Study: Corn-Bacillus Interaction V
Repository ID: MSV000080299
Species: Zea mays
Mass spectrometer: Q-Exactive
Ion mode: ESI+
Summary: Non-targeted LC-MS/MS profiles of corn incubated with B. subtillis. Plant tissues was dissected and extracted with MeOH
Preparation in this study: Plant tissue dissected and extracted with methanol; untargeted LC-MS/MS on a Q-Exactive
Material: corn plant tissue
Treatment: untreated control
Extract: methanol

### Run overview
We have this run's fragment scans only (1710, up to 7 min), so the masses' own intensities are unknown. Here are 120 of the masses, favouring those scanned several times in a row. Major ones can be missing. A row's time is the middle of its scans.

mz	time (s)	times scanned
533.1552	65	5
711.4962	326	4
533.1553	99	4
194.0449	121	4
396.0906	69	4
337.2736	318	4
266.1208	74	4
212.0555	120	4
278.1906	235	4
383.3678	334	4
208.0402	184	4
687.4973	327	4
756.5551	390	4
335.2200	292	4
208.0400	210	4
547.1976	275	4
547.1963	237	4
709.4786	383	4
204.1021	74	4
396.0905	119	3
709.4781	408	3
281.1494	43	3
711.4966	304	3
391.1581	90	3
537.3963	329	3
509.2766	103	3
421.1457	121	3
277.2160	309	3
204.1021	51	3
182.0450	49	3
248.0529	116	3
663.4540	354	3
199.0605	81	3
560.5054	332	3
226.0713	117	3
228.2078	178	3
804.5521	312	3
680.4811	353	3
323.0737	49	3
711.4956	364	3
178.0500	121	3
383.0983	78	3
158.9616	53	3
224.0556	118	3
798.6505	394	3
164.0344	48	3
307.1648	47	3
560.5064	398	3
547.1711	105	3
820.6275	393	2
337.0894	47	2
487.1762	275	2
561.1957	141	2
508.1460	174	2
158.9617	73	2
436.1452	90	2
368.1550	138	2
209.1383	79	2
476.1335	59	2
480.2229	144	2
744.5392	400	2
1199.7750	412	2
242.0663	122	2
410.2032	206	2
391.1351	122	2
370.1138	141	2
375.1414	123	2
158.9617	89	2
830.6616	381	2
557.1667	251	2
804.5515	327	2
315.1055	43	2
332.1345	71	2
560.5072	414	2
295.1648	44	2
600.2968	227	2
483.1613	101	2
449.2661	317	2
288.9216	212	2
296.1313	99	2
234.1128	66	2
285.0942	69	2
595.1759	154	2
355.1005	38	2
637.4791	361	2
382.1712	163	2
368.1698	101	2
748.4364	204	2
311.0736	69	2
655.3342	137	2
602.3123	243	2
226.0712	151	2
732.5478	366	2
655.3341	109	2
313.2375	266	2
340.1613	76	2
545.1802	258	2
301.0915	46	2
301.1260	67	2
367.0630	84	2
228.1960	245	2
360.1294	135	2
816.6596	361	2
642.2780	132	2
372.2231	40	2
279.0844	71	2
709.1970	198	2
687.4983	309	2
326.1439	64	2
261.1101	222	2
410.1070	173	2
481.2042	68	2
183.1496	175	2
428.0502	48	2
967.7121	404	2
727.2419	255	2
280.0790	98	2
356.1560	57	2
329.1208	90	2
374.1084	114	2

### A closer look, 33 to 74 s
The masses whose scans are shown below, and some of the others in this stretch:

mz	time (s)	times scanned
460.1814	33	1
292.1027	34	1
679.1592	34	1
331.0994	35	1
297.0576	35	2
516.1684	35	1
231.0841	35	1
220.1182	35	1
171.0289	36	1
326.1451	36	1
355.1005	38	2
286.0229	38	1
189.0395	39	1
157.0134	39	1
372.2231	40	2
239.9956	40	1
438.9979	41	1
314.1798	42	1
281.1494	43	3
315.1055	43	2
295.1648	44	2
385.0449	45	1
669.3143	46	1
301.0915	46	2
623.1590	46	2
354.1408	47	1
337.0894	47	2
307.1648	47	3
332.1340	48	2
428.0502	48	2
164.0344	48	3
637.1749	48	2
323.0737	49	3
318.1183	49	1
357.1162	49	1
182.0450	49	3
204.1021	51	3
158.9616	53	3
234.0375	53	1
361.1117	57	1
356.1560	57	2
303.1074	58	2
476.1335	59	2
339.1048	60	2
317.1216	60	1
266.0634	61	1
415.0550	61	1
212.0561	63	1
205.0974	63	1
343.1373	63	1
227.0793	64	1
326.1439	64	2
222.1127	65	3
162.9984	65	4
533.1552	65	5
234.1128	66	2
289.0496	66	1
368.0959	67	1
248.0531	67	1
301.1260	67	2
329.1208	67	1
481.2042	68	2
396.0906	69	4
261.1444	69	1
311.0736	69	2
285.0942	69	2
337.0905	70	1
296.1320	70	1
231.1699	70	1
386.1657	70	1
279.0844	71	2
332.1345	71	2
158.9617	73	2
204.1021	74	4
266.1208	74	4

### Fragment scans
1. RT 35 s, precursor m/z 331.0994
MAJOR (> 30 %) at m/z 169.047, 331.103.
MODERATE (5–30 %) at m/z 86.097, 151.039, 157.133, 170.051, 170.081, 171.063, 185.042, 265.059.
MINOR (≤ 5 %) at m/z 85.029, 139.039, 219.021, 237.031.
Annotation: C12H20NaO9+; most likely C12H20O9 as [M+Na]+. No structure assigned.
Peak assignments:
331.103 = C12H20NaO9+ (precursor)
185.042 = C6H10NaO5+
171.063 = C6H12NaO4+
169.047 = C6H10NaO4+
151.039 = C8H7O3+
139.039 = C7H7O3+
85.029 = C4H5O2+

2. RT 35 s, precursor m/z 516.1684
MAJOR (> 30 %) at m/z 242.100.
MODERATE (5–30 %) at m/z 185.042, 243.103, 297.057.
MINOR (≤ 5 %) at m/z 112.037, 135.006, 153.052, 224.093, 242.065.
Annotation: Ranked ion formulas (unconfirmed): C20H29F3NO11+ 0.80; C20H31NNaO13+ 0.20. Top candidate: [M+NH4]+ of C20H25F3O11. If C20H29F3NO11+: assigned product ions: 297.057 C11H12F3O6+, 185.042 C6H8F3O3+, 153.052 C6H8F3O+, 135.006 C5H2F3O+.

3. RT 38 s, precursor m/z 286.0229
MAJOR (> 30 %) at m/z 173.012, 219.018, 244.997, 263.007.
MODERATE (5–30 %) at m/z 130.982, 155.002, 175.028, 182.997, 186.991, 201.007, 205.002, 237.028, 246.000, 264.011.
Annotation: Unassigned.

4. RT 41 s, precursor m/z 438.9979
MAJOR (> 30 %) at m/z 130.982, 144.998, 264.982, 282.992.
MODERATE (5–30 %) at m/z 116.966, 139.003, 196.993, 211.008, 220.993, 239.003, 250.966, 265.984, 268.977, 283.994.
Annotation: Unknown.

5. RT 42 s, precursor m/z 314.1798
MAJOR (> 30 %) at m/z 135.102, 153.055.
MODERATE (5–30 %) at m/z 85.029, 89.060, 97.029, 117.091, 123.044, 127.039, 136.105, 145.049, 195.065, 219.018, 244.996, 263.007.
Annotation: Ion formula probably C12H28NO8+. This ion alone may not settle the call.
Peak assignments:
153.055 = C8H9O3+
145.049 = C6H9O4+
135.102 = C6H15O3+
127.039 = C6H7O3+
123.044 = C7H7O2+
117.091 = C6H13O2+
97.029 = C5H5O2+
89.060 = C4H9O2+
85.029 = C4H5O2+

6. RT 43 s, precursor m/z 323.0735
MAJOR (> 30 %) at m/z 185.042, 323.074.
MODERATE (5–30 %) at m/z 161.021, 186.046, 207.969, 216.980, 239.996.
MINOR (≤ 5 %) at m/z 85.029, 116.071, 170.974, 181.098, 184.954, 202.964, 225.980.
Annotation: C13H16NaO8+; most likely C13H16O8 as [M+Na]+. No structure assigned.
Peak assignments:
323.074 = C13H16NaO8+ (precursor)
185.042 = C6H10NaO5+
161.021 = C7H6NaO3+

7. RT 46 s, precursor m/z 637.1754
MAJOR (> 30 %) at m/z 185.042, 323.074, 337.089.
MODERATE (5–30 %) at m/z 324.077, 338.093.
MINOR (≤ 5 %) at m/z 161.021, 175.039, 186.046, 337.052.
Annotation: C27H34NaO16+; most likely C27H34O16 as [M+Na]+. No structure assigned.
Peak assignments:
337.089 = C14H18NaO8+
323.074 = C13H16NaO8+
185.042 = C6H10NaO5+
161.021 = C7H6NaO3+

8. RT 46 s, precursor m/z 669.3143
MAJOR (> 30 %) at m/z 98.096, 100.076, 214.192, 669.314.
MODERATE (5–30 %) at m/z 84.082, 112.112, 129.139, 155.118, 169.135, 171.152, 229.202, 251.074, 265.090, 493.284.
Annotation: C34H45N4O10+; most likely C34H44N4O10 as [M+H]+. No structure assigned.
Peak assignments:
669.314 = C34H45N4O10+ (precursor)
229.202 = C11H25N4O+
214.192 = C11H24N3O+
155.118 = C8H15N2O+
129.139 = C7H17N2+
112.112 = C7H14N+
100.076 = C5H10NO+
98.096 = C6H12N+
84.082 = C5H10N+

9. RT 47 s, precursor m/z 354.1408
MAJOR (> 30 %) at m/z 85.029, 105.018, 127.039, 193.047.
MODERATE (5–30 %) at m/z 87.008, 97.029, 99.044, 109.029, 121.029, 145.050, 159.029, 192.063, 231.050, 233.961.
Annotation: C13H24NO10+; most likely C13H20O10 as [M+NH4]+. No structure assigned.
Peak assignments:
159.029 = C6H7O5+
145.050 = C6H9O4+
127.039 = C6H7O3+
121.029 = C7H5O2+
109.029 = C6H5O2+
105.018 = C3H5O4+
99.044 = C5H7O2+
97.029 = C5H5O2+
87.008 = C3H3O3+
85.029 = C4H5O2+

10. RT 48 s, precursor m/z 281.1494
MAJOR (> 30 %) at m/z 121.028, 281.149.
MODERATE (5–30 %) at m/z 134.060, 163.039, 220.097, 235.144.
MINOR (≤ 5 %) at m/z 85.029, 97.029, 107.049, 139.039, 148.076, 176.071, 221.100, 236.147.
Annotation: Ion formula probably C14H21N2O4+. This scan alone may not settle the call.
Peak assignments:
281.149 = C14H21N2O4+ (precursor)
235.144 = C13H19N2O2+
220.097 = C12H14NO3+
176.071 = C10H10NO2+
163.039 = C9H7O3+
139.039 = C7H7O3+
134.060 = C8H8NO+
121.028 = C7H5O2+
107.049 = C7H7O+
97.029 = C5H5O2+
Structure candidates for C14H20N2O4 [M+H]+, most likely first:
0.14 CCC(C)C(N=Cc1c(CO)cnc(C)c1O)C(=O)O
0.86 not listed

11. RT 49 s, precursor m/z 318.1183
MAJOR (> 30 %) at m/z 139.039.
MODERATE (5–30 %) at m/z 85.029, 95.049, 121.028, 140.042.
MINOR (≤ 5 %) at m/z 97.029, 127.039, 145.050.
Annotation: Comes out with scan 6, and the two masses fit one molecule, C13H16O8, as [M+Na]+ there and [M+NH4]+ here. Tentatively Benzoic acid + 1O, O-Hex, O=C(O)c1ccc(OC2OC(CO)C(O)C(O)C2O)cc1 or a related isomer (C13H16O8, [M+NH4]+). Likely class: Organooxygen compounds.
Peak assignments:
139.039 = C7H7O3+
121.028 = C7H5O2+
95.049 = C6H7O+
85.029 = C4H5O2+
Structure candidates for C13H16O8 [M+NH4]+, most likely first:
0.14 Benzoic acid + 1O, O-Hex, O=C(O)c1ccc(OC2OC(CO)C(O)C(O)C2O)cc1
0.04 glucosyl salicylate, O=C(OC1OC(CO)C(O)C(O)C1O)c1ccccc1O
0.04 1-(4-Hydroxybenzoyl)glucose, O=C(OC1OC(CO)C(O)C(O)C1O)c1ccc(O)cc1
0.78 not listed

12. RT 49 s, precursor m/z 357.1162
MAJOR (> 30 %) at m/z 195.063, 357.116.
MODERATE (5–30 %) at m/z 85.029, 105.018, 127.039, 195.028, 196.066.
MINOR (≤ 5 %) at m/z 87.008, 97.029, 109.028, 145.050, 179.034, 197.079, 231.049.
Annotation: C14H22NaO9+; most likely C14H22O9 as [M+Na]+. No structure assigned.
Peak assignments:
357.116 = C14H22NaO9+ (precursor)
197.079 = C8H14NaO4+
195.063 = C8H12NaO4+
195.028 = C9H7O5+
127.039 = C6H7O3+
105.018 = C3H5O4+
97.029 = C5H5O2+
85.029 = C4H5O2+

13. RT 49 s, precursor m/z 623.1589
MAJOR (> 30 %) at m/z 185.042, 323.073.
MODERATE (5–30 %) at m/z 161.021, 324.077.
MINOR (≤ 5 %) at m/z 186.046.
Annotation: Elutes with scan 11, and the two masses fit one molecule, C13H16O8, as [M+NH4]+ there and [2M+Na]+ here. So this ion is probably C26H32NaO16+.
Peak assignments:
323.073 = C13H16NaO8+
185.042 = C6H10NaO5+
161.021 = C7H6NaO3+

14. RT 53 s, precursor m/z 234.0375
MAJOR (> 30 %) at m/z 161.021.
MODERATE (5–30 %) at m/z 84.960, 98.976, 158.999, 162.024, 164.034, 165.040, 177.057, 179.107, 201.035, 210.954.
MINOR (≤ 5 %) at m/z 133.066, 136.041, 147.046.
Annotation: C9H9NNaO5+; most likely C9H9NO5 as [M+Na]+. No structure assigned. This ion alone may not settle the call.
Peak assignments:
164.034 = C8H6NO3+
161.021 = C7H6NaO3+

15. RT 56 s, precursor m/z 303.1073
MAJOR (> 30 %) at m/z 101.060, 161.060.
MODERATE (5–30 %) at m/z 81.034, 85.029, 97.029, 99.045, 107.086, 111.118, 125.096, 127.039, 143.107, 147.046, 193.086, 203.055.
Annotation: The ion is C13H19O8+. This ion alone may not settle the call.
Peak assignments:
203.055 = C8H11O6+
193.086 = C11H13O3+
161.060 = C10H9O2+
143.107 = C8H15O2+
127.039 = C6H7O3+
125.096 = C8H13O+
107.086 = C8H11+
101.060 = C5H9O2+
99.045 = C5H7O2+
97.029 = C5H5O2+
85.029 = C4H5O2+
81.034 = C5H5O+

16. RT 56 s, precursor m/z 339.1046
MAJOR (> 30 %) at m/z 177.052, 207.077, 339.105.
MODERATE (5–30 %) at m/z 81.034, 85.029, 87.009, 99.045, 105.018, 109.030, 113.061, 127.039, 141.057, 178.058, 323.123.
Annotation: C14H20NaO8+; most likely C14H20O8 as [M+Na]+. No structure assigned.
Peak assignments:
339.105 = C14H20NaO8+ (precursor)
177.052 = C8H10NaO3+
127.039 = C6H7O3+
113.061 = C6H9O2+
105.018 = C3H5O4+
87.009 = C3H3O3+
85.029 = C4H5O2+
81.034 = C5H5O+
Structure candidates for C14H20O8 [M+Na]+, most likely first:
0.10 CC(C)=C1OC(C)=C(OC2OC(CO)C(O)C(O)C2O)C1=O
0.90 not listed

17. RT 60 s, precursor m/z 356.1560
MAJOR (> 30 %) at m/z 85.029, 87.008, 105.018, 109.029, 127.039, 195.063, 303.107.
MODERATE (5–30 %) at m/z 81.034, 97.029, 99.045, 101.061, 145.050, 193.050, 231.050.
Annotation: C13H26NO10+; most likely C13H22O10 as [M+NH4]+. No structure assigned.
Peak assignments:
303.107 = C13H19O8+
193.050 = C10H9O4+
145.050 = C6H9O4+
127.039 = C6H7O3+
109.029 = C6H5O2+
105.018 = C3H5O4+
97.029 = C5H5O2+
87.008 = C3H3O3+
85.029 = C4H5O2+
81.034 = C5H5O+

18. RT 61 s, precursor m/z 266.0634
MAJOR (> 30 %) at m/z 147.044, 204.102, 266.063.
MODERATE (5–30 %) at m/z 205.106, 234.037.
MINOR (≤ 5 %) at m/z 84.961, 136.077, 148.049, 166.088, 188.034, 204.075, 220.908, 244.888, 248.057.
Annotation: Ion formula probably C10H13NNaO6+. This ion alone may not settle the call. Some main peaks are unassigned, so the spectrum may be mixed.

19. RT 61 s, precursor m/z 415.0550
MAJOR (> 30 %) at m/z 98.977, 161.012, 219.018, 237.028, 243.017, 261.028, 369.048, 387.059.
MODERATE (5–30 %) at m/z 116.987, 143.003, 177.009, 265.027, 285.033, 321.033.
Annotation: Reads as metal adduct ion.

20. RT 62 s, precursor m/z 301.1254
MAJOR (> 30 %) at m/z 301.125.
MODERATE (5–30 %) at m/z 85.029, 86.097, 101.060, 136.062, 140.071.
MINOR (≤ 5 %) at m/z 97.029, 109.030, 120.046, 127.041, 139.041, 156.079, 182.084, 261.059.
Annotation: Fragments with one fitting formula: 101.060 C5H9O2+, 85.029 C4H5O2+.

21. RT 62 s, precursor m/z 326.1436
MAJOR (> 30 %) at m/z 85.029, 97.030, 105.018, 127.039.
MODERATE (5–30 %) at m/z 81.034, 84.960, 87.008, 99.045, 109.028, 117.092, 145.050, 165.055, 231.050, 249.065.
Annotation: C12H24NO9+; most likely C12H20O9 as [M+NH4]+. No structure assigned.
Peak assignments:
231.050 = C9H11O7+
165.055 = C9H9O3+
145.050 = C6H9O4+
127.039 = C6H7O3+
109.028 = C6H5O2+
105.018 = C3H5O4+
99.045 = C5H7O2+
87.008 = C3H3O3+
85.029 = C4H5O2+
81.034 = C5H5O+
Structure candidates for C12H20O9 [M+NH4]+, most likely first:
0.15 CC(C)OC1OC(COC(=O)CC(=O)O)C(O)C(O)C1O (in silico)
0.07 CCCOC1OC(COC(=O)CC(=O)O)C(O)C(O)C1O (in silico)
0.78 not listed

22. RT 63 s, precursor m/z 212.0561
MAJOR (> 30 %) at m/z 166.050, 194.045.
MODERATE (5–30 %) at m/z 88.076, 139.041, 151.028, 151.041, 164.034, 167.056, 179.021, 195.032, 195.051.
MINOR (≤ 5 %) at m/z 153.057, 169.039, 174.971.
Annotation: C9H10NO5+; most likely C9H9NO5 as [M+H]+. No structure assigned. This scan alone may not settle the call.
Peak assignments:
194.045 = C9H8NO4+
179.021 = C8H5NO4+•
166.050 = C8H8NO3+
164.034 = C8H6NO3+
Structure candidates for C9H9NO5 [M+H]+, most likely first:
0.28 DIMBOA, COc1ccc2c(c1)OC(O)C(=O)N2O
0.72 not listed

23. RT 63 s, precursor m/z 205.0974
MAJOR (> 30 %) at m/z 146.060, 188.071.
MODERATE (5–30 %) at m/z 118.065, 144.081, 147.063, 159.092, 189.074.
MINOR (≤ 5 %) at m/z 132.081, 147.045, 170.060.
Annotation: Neutral formula C11H12N2O2 ([M+H]+); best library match Tryptophan, SMILES NC(Cc1c[nH]c2ccccc12)C(=O)O. Could also be O=C(O)CNCc1c[nH]c2ccccc12.
Peak assignments:
188.071 = C11H10NO2+
170.060 = C11H8NO+
159.092 = C10H11N2+
146.060 = C9H8NO+
144.081 = C10H10N+
132.081 = C9H10N+
118.065 = C8H8N+

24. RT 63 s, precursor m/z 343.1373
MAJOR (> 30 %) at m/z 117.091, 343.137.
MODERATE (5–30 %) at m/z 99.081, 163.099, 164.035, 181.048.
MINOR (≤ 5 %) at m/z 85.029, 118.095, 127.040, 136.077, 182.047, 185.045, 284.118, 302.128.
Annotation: Ion formula probably C14H24NaO8+. This spectrum alone may not be enough to confirm it.
Peak assignments:
343.137 = C14H24NaO8+ (precursor)
185.045 = C8H9O5+
181.048 = C7H10NaO4+
127.040 = C6H7O3+
117.091 = C6H13O2+
99.081 = C6H11O+
85.029 = C4H5O2+

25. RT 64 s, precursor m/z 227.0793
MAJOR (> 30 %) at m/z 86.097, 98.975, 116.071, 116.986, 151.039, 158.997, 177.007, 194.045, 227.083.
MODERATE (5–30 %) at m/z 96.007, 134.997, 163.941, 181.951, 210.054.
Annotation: Comes out with scan 23, and the two masses fit one molecule, C11H12N2O2, as [M+H]+ there and [M+Na]+ here. Going by this scan only: Mass differences fit NH3 to 210.054. Fragments with one fitting formula: 116.071 C5H10NO2+, 86.097 C5H12N+. Ranked ion formulas (unconfirmed): C6H16N2O5P+ 0.15.

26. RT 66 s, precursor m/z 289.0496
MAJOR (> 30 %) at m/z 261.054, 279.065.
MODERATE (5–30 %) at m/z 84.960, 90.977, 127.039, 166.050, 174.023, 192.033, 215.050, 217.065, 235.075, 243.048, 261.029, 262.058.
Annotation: Reads as iron adduct ion (FeC12H18O3Na+). This scan alone may not settle the call.

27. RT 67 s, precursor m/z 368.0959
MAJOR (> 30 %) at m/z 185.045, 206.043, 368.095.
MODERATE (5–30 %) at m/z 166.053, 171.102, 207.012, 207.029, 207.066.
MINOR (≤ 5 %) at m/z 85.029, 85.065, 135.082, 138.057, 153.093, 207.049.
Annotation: Ion formula probably C14H19NNaO9+. This ion alone may not settle the call.
Peak assignments:
368.095 = C14H19NNaO9+ (precursor)
207.066 = C11H11O4+
207.029 = C10H7O5+
207.012 = C4H8NaO8+
206.043 = C8H9NNaO4+
185.045 = C8H9O5+
171.102 = C9H15O3+
85.029 = C4H5O2+

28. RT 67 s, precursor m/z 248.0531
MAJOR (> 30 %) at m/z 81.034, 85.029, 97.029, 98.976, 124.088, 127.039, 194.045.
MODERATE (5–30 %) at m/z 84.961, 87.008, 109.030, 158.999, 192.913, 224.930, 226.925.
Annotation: C10H11NNaO5+; most likely C10H11NO5 as [M+Na]+. No structure assigned. This ion alone may not settle the call.
Peak assignments:
194.045 = C9H8NO4+
127.039 = C6H7O3+
97.029 = C5H5O2+
87.008 = C3H3O3+
85.029 = C4H5O2+
81.034 = C5H5O+

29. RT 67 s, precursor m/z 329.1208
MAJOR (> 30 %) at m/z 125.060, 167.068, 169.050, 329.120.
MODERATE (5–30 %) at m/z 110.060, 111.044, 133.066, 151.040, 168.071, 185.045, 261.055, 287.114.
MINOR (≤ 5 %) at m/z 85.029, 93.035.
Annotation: C13H22NaO8+; most likely C13H22O8 as [M+Na]+. No structure assigned.
Peak assignments:
329.120 = C13H22NaO8+ (precursor)
287.114 = C13H19O7+
185.045 = C8H9O5+
169.050 = C8H9O4+
167.068 = C7H12NaO3+
151.040 = C8H7O3+
125.060 = C7H9O2+
111.044 = C6H7O2+

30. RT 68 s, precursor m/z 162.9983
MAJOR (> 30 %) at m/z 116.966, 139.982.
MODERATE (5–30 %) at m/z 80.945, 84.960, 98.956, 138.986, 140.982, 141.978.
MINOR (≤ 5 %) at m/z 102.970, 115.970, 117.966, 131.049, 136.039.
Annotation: Reads as inorganic or metal-containing ion.

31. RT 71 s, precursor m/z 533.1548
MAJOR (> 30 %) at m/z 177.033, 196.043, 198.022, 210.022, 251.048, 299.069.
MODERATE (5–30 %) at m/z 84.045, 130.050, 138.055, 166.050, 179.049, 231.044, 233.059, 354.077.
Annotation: C20H29N4O11S+; most likely C20H28N4O11S as [M+H]+. No structure assigned. Likely class: Carboxylic acids and derivatives.
Peak assignments:
299.069 = C12H15N2O5S+
210.022 = C9H8NO3S+
198.022 = C8H8NO3S+
196.043 = C9H10NO2S+
166.050 = C8H8NO3+
138.055 = C7H8NO2+
130.050 = C5H8NO3+
84.045 = C4H6NO+

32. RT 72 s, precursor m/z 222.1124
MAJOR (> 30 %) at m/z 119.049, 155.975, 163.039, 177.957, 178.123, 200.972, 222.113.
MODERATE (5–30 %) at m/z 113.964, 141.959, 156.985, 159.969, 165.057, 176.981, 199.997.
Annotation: The ion is C12H16NO3+. Some main peaks are unassigned, so the spectrum may be mixed.

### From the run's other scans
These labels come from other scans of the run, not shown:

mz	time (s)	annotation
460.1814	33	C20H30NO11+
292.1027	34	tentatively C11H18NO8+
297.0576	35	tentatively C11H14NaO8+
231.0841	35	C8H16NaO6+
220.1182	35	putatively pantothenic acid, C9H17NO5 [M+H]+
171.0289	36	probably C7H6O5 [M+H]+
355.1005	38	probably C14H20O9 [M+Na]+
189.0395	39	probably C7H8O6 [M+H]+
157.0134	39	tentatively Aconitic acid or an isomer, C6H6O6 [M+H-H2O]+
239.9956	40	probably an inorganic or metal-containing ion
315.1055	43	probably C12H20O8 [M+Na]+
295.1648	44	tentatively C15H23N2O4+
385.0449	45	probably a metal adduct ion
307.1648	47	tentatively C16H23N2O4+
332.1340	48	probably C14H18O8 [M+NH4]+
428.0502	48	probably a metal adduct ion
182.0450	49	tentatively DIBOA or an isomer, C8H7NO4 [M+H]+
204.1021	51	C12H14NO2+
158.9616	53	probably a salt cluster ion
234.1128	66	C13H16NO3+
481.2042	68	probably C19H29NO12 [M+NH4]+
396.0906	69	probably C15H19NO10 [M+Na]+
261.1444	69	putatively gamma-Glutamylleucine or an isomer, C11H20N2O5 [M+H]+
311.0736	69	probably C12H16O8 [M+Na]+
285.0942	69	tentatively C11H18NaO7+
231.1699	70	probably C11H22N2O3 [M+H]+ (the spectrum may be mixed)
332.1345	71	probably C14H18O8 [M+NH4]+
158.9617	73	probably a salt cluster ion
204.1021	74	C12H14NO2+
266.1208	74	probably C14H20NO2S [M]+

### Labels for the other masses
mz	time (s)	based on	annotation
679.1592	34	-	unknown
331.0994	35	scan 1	probably C12H20O9 [M+Na]+
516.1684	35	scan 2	unknown
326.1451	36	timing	probably [M+NH4]+ of the molecule that gives 331.0994 (C12H20O9)
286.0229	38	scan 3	unknown
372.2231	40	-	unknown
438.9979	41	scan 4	unknown
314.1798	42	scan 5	tentatively C12H28NO8+
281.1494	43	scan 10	tentatively C14H21N2O4+
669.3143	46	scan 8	probably C34H44N4O10 [M+H]+
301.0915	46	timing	probably [M+H]+ of the molecule that gives 318.1183 (tentatively Benzoic acid + 1O, O-Hex or an isomer)
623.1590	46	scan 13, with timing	probably [2M+Na]+ of the molecule that gives 318.1183 (tentatively Benzoic acid + 1O, O-Hex or an isomer)
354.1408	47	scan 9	probably C13H20O10 [M+NH4]+
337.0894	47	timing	probably [M+Na]+ of the molecule that gives 332.1340 (C14H18O8)
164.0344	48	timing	probably [M+H-H2O]+ of the molecule that gives 182.0450 (tentatively DIBOA or an isomer)
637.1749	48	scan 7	probably C27H34O16 [M+Na]+
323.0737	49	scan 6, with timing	probably [M+Na]+ of the molecule that gives 318.1183 (tentatively Benzoic acid + 1O, O-Hex or an isomer)
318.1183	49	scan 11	tentatively Benzoic acid + 1O, O-Hex or an isomer, C13H16O8 [M+NH4]+
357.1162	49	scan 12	probably C14H22O9 [M+Na]+
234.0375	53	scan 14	probably C9H9NO5 [M+Na]+
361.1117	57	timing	probably [M+Na]+ of the molecule that gives 356.1560 (C13H22O10)
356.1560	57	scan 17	probably C13H22O10 [M+NH4]+
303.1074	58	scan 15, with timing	probably [M+H-2H2O]+ of the molecule that gives 356.1560 (C13H22O10)
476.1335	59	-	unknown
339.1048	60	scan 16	probably C14H20O8 [M+Na]+
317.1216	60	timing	probably [M+H]+ of the molecule that gives 339.1048 (C14H20O8)
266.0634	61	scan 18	tentatively C10H13NNaO6+ (the spectrum may be mixed)
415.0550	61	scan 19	probably a metal adduct ion
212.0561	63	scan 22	probably C9H9NO5 [M+H]+
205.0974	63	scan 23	putatively Tryptophan or an isomer, C11H12N2O2 [M+H]+
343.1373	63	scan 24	tentatively C14H24NaO8+
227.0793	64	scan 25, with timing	probably [M+Na]+ of the molecule that gives 205.0974 (putatively Tryptophan or an isomer)
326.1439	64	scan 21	probably C12H20O9 [M+NH4]+
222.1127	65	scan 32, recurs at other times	probably C12H16NO3+ (the spectrum may be mixed) (perhaps background, or a peak's tail)
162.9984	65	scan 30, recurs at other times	probably an inorganic or metal-containing ion (perhaps background, or a peak's tail)
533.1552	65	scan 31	probably C20H28N4O11S [M+H]+
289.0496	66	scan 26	probably an iron adduct ion
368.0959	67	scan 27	tentatively C14H19NNaO9+
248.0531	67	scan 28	probably C10H11NO5 [M+Na]+
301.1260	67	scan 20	unknown
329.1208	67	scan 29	probably C13H22O8 [M+Na]+
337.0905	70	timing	probably [M+Na]+ of the molecule that gives 332.1345 (C14H18O8)
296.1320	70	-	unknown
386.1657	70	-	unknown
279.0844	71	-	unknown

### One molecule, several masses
- At 35 s, 2 masses probably come from one molecule, C12H20O9: 331.0994 [M+Na]+ and 326.1451 [M+NH4]+.
- At 48 s, 2 masses probably come from one molecule, C14H18O8: 332.1340 [M+NH4]+ and 337.0894 [M+Na]+.
- At 49 s, 4 masses probably come from one molecule, tentatively Benzoic acid + 1O, O-Hex or an isomer (C13H16O8): 318.1183 [M+NH4]+, 301.0915 [M+H]+, 323.0737 [M+Na]+ and 623.1590 [2M+Na]+.
- At 49 s, 2 masses probably come from one molecule, tentatively DIBOA or an isomer (C8H7NO4): 182.0450 [M+H]+ and 164.0344 [M+H-H2O]+.
- At 57 s, 3 masses probably come from one molecule, C13H22O10: 356.1560 [M+NH4]+, 361.1117 [M+Na]+ and 303.1074 [M+H-2H2O]+.
- At 60 s, 2 masses probably come from one molecule, C14H20O8: 339.1048 [M+Na]+ and 317.1216 [M+H]+.
- At 63 s, 2 masses probably come from one molecule, putatively Tryptophan or an isomer (C11H12N2O2): 205.0974 [M+H]+ and 227.0793 [M+Na]+.
- At 71 s, 2 masses probably come from one molecule, C14H18O8: 332.1345 [M+NH4]+ and 337.0905 [M+Na]+.